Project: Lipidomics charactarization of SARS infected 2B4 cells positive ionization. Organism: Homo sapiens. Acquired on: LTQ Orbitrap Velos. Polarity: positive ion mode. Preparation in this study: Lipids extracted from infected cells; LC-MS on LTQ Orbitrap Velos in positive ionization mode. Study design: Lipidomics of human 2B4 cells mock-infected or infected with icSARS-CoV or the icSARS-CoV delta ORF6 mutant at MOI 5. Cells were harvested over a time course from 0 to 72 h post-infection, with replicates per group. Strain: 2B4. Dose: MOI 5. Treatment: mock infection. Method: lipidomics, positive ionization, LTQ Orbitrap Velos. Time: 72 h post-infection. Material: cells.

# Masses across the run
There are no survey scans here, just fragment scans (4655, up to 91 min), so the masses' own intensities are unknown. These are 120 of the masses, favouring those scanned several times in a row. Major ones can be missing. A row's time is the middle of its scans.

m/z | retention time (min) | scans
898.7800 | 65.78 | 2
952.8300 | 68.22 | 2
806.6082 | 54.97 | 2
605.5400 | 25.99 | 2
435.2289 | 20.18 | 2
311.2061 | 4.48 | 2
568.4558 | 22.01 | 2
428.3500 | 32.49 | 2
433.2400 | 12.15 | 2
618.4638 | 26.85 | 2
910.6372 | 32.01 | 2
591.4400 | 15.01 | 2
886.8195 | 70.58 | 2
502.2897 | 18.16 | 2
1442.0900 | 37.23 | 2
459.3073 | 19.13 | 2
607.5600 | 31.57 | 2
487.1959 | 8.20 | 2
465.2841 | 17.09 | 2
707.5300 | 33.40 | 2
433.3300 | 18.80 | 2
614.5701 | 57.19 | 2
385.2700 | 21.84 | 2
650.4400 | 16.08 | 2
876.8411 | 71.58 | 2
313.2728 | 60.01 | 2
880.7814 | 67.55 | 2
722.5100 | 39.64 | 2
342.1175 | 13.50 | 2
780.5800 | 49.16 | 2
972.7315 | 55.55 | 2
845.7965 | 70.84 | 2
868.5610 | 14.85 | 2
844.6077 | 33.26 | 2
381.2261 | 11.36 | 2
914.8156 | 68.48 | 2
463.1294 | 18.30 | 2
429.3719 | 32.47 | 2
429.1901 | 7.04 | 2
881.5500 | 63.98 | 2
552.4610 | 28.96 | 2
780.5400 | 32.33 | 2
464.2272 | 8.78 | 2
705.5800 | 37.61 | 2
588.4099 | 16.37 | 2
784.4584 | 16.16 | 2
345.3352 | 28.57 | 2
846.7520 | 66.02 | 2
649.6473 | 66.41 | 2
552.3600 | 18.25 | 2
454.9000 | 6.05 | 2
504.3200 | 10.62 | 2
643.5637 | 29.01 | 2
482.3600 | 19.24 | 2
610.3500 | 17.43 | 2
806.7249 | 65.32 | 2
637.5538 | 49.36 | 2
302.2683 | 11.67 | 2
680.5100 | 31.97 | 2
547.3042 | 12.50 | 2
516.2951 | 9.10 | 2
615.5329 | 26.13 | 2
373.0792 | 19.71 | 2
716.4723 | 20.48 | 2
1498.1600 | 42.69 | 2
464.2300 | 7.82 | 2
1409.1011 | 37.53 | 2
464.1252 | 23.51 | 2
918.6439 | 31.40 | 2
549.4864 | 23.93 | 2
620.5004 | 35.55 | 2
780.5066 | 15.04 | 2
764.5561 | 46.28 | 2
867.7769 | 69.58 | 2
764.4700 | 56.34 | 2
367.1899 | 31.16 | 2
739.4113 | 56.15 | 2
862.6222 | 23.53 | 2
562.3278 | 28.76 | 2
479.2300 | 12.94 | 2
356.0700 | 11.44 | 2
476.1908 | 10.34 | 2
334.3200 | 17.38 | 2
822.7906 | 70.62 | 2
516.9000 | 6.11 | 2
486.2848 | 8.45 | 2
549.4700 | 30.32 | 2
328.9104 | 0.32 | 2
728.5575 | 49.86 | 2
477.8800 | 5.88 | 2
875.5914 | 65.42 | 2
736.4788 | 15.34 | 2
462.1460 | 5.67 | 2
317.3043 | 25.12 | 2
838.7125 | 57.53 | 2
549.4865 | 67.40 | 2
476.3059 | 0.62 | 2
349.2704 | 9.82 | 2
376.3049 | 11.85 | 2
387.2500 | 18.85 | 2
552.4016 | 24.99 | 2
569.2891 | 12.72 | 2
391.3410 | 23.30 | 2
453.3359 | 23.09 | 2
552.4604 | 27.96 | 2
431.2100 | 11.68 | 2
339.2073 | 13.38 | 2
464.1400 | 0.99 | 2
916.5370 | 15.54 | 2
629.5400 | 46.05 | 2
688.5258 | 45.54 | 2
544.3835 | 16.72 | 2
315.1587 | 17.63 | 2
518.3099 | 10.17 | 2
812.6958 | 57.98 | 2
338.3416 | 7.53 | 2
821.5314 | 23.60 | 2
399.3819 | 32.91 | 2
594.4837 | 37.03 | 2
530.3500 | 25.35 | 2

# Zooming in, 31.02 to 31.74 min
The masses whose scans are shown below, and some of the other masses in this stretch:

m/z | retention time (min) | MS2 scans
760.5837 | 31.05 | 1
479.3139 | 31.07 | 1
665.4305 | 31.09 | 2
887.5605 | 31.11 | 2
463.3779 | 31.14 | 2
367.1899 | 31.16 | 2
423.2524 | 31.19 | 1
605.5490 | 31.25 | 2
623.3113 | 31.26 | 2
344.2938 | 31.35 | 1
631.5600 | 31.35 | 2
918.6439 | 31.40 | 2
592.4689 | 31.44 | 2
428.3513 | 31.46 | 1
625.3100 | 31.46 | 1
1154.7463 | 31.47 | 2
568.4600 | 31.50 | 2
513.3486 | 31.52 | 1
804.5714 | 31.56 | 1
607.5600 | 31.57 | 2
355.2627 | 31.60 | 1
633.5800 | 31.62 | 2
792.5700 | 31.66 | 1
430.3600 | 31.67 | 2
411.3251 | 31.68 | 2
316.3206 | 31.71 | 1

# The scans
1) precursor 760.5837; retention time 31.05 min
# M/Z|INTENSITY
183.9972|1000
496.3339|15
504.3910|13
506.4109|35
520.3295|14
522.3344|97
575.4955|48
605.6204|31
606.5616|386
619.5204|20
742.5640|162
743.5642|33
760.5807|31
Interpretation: Ion formula probably C42H83NO8P+. A better scan would help confirm this. Much of the strong signal is not assigned to this ion.

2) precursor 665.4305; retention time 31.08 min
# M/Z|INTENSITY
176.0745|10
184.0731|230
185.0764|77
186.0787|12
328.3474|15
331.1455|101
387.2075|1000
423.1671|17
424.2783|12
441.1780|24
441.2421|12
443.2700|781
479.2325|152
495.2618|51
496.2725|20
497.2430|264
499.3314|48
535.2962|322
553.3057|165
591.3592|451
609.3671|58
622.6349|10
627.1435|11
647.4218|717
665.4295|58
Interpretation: Tentative formulas, best first: C43H57N2O4+ 0.36. Losses from the precursor: H2O to 647.4218.

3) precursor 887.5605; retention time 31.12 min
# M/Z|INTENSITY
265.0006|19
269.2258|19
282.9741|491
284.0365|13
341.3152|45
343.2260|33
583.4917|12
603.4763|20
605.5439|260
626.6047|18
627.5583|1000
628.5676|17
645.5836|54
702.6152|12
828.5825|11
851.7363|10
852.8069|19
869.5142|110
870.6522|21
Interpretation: Ion C45H85NaO13P+, likely [M+Na]+ of C45H85O13P; structure open. Confidence 0.93. Likely class: Glycerophospholipids. A better scan would help confirm this.
Peak assignments:
645.5836 C42H77O4+

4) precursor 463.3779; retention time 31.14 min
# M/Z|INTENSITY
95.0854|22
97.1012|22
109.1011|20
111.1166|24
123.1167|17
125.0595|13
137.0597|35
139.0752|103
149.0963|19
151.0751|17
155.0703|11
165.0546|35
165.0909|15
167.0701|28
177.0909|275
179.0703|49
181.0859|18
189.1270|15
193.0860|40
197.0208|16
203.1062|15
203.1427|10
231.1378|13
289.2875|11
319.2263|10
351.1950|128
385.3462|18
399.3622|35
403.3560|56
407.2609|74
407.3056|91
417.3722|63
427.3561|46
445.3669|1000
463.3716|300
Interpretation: Ion C29H51O4+, likely [M+H]+ of C29H50O4; structure open. Confidence 0.85.
Peak assignments:
139.0752 C8H11O2+
177.0909 C11H13O2+
179.0703 C10H11O3+
403.3560 C27H47O2+
417.3722 C28H49O2+
427.3561 C29H47O2+
445.3669 C29H49O3+
Structure candidates for C29H50O4 [M+H]+, most likely first:
CC1=C(C)C(=O)C2(CCC(C)(O)CCCC(C)CCCC(C)CCCC(C)C)OC2(C)C1=O 12%
Alpha-Tocospiro A, CC(=O)C1(O)C(C)=C(C)C(=O)C12CCC(C)(CCCC(C)CCCC(C)CCCC(C)C)O2 11%
CC1=C(CCC(C)(O)CCCC(C)CCCC(C)CCCC(C)C)C(=O)C2(C)OC2(C)C1=O 11%
CC(=O)C12OC(C)(CCCC(C)CCCC(C)CCCC(C)C)CCC1(O)C(=O)C(C)=C2C 5%
CC1=C2CCC(C)(CCCC(C)CCCC(C)CCCC(C)C)OC23OC3(C)C(C)(O)C1=O 3%
other 58%

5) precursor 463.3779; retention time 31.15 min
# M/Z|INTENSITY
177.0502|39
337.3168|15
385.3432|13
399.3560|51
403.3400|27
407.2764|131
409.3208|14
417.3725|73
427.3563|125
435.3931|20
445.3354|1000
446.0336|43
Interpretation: The ion is C29H51O4+. A better scan would help confirm this. Much of the strong signal is not assigned to this ion.

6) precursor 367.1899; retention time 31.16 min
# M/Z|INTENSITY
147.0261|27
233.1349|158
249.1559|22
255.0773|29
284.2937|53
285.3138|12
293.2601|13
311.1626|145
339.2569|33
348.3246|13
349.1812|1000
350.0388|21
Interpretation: The ion is C23H27O4+. A better scan would help confirm this. Confidence 0.97.
Peak assignments:
311.1626 C20H23O3+
349.1812 C23H25O3+

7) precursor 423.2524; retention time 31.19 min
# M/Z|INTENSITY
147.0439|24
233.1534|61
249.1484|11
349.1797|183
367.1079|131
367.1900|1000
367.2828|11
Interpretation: Tentative formulas, best first: C27H35O4+ 0.78. Under C27H35O4+: fragments: 367.1900 C23H27O4+, 349.1797 C23H25O3+, 233.1534 C15H21O2+. Losses from the precursor: C4H8 to 367.1900.

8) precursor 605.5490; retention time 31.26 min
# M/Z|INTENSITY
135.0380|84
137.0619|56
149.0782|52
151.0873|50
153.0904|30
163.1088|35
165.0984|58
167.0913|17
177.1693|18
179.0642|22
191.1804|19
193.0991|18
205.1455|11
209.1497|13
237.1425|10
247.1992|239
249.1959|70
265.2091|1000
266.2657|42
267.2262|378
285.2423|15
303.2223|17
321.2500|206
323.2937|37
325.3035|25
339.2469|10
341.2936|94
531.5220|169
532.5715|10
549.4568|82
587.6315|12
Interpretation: The ion is C39H73O4+. A better scan would help confirm this. Much of the strong signal is not assigned to this ion.

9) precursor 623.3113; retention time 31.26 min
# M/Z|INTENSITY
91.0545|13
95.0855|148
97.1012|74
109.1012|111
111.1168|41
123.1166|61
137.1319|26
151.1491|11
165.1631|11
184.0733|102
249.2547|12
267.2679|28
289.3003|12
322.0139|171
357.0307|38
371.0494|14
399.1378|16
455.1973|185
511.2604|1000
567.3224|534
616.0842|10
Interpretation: Small ions: 123.1166 C9H15+, 109.1012 C8H13+, 97.1012 C7H13+, 95.0855 C7H11+.

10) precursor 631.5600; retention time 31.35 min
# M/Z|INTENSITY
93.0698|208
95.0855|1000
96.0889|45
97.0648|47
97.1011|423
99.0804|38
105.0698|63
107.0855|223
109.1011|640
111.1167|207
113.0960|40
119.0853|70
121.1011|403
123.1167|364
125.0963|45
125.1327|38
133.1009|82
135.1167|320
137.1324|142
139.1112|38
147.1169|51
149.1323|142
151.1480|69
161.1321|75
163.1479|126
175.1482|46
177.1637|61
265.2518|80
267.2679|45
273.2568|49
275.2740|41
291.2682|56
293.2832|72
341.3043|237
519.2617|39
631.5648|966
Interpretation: Tentative formulas, best first: C36H75N2O6+ 0.39. Small ions: 163.1479 C12H19+, 161.1321 C12H17+, 151.1480 C11H19+, 149.1323 C11H17+, 147.1169 C11H15+, 137.1324 C10H17+, 135.1167 C10H15+, 133.1009 C10H13+, 123.1167 C9H15+, 121.1011 C9H13+, 119.0853 C9H11+, 111.1167 C8H15+, 109.1011 C8H13+, 107.0855 C8H11+, 105.0698 C8H9+, 97.1011 C7H13+, 95.0855 C7H11+, 93.0698 C7H9+.

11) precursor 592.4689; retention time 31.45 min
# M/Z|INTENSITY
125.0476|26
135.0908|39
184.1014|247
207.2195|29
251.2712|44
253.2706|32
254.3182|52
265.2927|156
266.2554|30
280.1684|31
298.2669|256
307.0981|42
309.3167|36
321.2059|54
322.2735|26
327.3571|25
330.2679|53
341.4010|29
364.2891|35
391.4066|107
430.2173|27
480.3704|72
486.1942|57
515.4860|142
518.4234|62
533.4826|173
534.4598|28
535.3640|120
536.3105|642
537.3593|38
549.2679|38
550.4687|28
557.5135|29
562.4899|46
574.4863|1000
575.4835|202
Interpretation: The ion is C32H67NO6P+. A better scan would help confirm this.

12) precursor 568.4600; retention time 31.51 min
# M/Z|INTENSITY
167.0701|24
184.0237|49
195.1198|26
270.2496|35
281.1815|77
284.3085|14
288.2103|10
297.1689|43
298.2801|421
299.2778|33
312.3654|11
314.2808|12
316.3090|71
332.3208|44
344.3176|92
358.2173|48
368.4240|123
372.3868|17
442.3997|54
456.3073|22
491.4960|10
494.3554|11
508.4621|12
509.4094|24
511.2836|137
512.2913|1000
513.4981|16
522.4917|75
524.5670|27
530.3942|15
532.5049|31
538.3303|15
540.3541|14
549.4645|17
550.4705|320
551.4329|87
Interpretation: Ion formula probably C30H65NO6P+. The selected precursor is its M+2 isotope peak.

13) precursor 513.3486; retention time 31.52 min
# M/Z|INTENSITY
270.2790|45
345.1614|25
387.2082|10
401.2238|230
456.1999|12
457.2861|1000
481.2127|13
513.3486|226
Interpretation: Ion formula probably C32H50O3P+. Confidence 0.72.
Peak assignments:
401.2238 C24H34O3P+
457.2861 C28H42O3P+
513.3486 C32H50O3P+ precursor
Structure candidates for C32H49O3P [M+H]+, most likely first:
CC(C)COp1oc2c(C(C)(C)C)cc(C(C)(C)C)cc2c2cc(C(C)(C)C)cc(C(C)(C)C)c2o1 12%
CCCCOp1oc2c(C(C)(C)C)cc(C(C)(C)C)cc2c2cc(C(C)(C)C)cc(C(C)(C)C)c2o1 (in silico) 8%
CC(C)COp1oc2c(CC(C)C)cc(CC(C)C)cc2c2cc(CC(C)C)cc(CC(C)C)c2o1 4%
other 76%

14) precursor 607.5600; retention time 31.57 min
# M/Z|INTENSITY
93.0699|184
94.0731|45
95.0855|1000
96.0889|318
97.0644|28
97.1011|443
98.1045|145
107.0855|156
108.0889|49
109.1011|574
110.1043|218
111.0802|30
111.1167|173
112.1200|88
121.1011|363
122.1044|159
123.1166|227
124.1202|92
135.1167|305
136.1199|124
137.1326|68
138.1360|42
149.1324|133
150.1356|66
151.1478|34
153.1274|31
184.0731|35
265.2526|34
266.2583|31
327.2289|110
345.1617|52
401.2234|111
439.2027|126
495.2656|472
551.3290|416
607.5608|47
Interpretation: Small ions: 149.1324 C11H17+, 137.1326 C10H17+, 135.1167 C10H15+, 123.1166 C9H15+, 121.1011 C9H13+, 111.1167 C8H15+, 109.1011 C8H13+, 107.0855 C8H11+, 97.1011 C7H13+, 95.0855 C7H11+, 93.0699 C7H9+.

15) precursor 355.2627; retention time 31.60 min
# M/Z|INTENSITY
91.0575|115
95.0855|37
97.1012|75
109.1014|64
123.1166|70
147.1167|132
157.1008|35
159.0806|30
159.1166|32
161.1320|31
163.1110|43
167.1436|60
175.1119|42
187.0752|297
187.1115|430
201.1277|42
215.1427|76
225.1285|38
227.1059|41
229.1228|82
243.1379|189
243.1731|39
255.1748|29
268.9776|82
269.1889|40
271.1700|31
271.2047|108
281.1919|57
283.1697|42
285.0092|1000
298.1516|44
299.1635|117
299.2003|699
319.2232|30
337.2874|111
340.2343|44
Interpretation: Ion formula probably C24H35O2+. A better scan would help confirm this. Confidence 0.75.
Peak assignments:
97.1012 C7H13+
109.1014 C8H13+
123.1166 C9H15+
147.1167 C11H15+
163.1110 C11H15O+
167.1436 C11H19O+
175.1119 C12H15O+
187.0752 C12H11O2+
187.1115 C13H15O+
201.1277 C14H17O+
215.1427 C15H19O+
227.1059 C15H15O2+
229.1228 C15H17O2+
243.1379 C16H19O2+
271.2047 C19H27O+
283.1697 C19H23O2+
299.2003 C20H27O2+

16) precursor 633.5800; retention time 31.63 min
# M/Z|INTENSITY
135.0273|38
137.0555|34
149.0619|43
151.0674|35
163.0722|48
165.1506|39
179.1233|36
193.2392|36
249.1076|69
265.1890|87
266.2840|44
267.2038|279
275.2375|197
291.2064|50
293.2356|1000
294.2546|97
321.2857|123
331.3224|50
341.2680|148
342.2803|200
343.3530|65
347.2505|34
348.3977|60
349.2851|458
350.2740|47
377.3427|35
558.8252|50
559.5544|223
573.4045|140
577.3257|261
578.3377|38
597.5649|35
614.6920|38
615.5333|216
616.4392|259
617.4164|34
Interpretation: Ion formula probably C41H77O4+. A better scan would help confirm this. Much of the strong signal is not assigned to this ion.

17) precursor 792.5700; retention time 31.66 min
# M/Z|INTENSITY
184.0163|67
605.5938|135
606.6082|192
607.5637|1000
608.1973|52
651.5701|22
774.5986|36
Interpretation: Fragments are those of a phosphatidylserine. Mass fits PS 36:0, C42H82NO10P, as [M+H]+.
Peak assignments:
184.0163 C7H7NO3P+
607.5637 C39H75O4+

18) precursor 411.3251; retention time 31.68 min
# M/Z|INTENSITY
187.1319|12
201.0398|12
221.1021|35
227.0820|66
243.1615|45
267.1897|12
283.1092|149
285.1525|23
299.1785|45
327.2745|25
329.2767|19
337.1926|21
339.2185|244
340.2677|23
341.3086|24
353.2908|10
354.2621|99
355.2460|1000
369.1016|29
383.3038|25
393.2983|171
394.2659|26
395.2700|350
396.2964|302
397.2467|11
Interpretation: Ion formula probably C28H43O2+. A better scan would help confirm this. Much of the strong signal is not assigned to this ion.

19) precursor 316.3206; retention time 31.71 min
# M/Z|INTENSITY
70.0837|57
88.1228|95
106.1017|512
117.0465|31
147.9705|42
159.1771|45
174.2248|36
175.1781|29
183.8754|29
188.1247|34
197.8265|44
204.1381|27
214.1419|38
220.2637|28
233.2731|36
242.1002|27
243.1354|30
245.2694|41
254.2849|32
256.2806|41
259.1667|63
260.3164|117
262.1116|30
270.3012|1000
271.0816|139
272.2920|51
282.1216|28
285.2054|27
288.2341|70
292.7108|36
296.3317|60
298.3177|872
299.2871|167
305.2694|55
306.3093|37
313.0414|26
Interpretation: Ion formula probably C19H42NO2+.

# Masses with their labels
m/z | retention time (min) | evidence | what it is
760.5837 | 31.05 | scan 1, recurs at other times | tentatively C42H83NO8P+ (the spectrum may be mixed) (perhaps background, or a peak's tail)
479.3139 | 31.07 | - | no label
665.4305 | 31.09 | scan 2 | no label
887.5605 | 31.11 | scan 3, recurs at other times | probably C45H85O13P [M+Na]+ (perhaps background, or a peak's tail)
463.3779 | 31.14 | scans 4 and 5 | probably C29H50O4 [M+H]+
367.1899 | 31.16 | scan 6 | probably C23H27O4+
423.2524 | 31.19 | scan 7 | no label
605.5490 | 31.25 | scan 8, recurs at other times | probably C39H73O4+ (the spectrum may be mixed) (perhaps background, or a peak's tail)
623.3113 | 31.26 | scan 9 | no label
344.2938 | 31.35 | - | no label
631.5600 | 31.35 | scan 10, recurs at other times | no label (perhaps background, or a peak's tail)
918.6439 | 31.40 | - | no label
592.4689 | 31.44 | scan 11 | probably C32H67NO6P+
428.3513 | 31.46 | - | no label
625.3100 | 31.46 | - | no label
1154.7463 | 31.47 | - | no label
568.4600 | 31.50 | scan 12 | perhaps an isotope peak of C30H65NO6P+
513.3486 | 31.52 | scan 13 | tentatively C32H50O3P+
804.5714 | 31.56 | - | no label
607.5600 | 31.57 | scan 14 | no label
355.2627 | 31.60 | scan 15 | tentatively C24H35O2+
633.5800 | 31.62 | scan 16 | tentatively C41H77O4+ (the spectrum may be mixed)
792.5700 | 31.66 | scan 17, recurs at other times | PS 36:0, C42H82NO10P [M+H]+ (perhaps background, or a peak's tail)
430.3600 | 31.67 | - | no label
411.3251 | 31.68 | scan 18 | tentatively C28H43O2+ (the spectrum may be mixed)
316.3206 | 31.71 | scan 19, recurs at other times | tentatively C19H42NO2+ (perhaps background, or a peak's tail)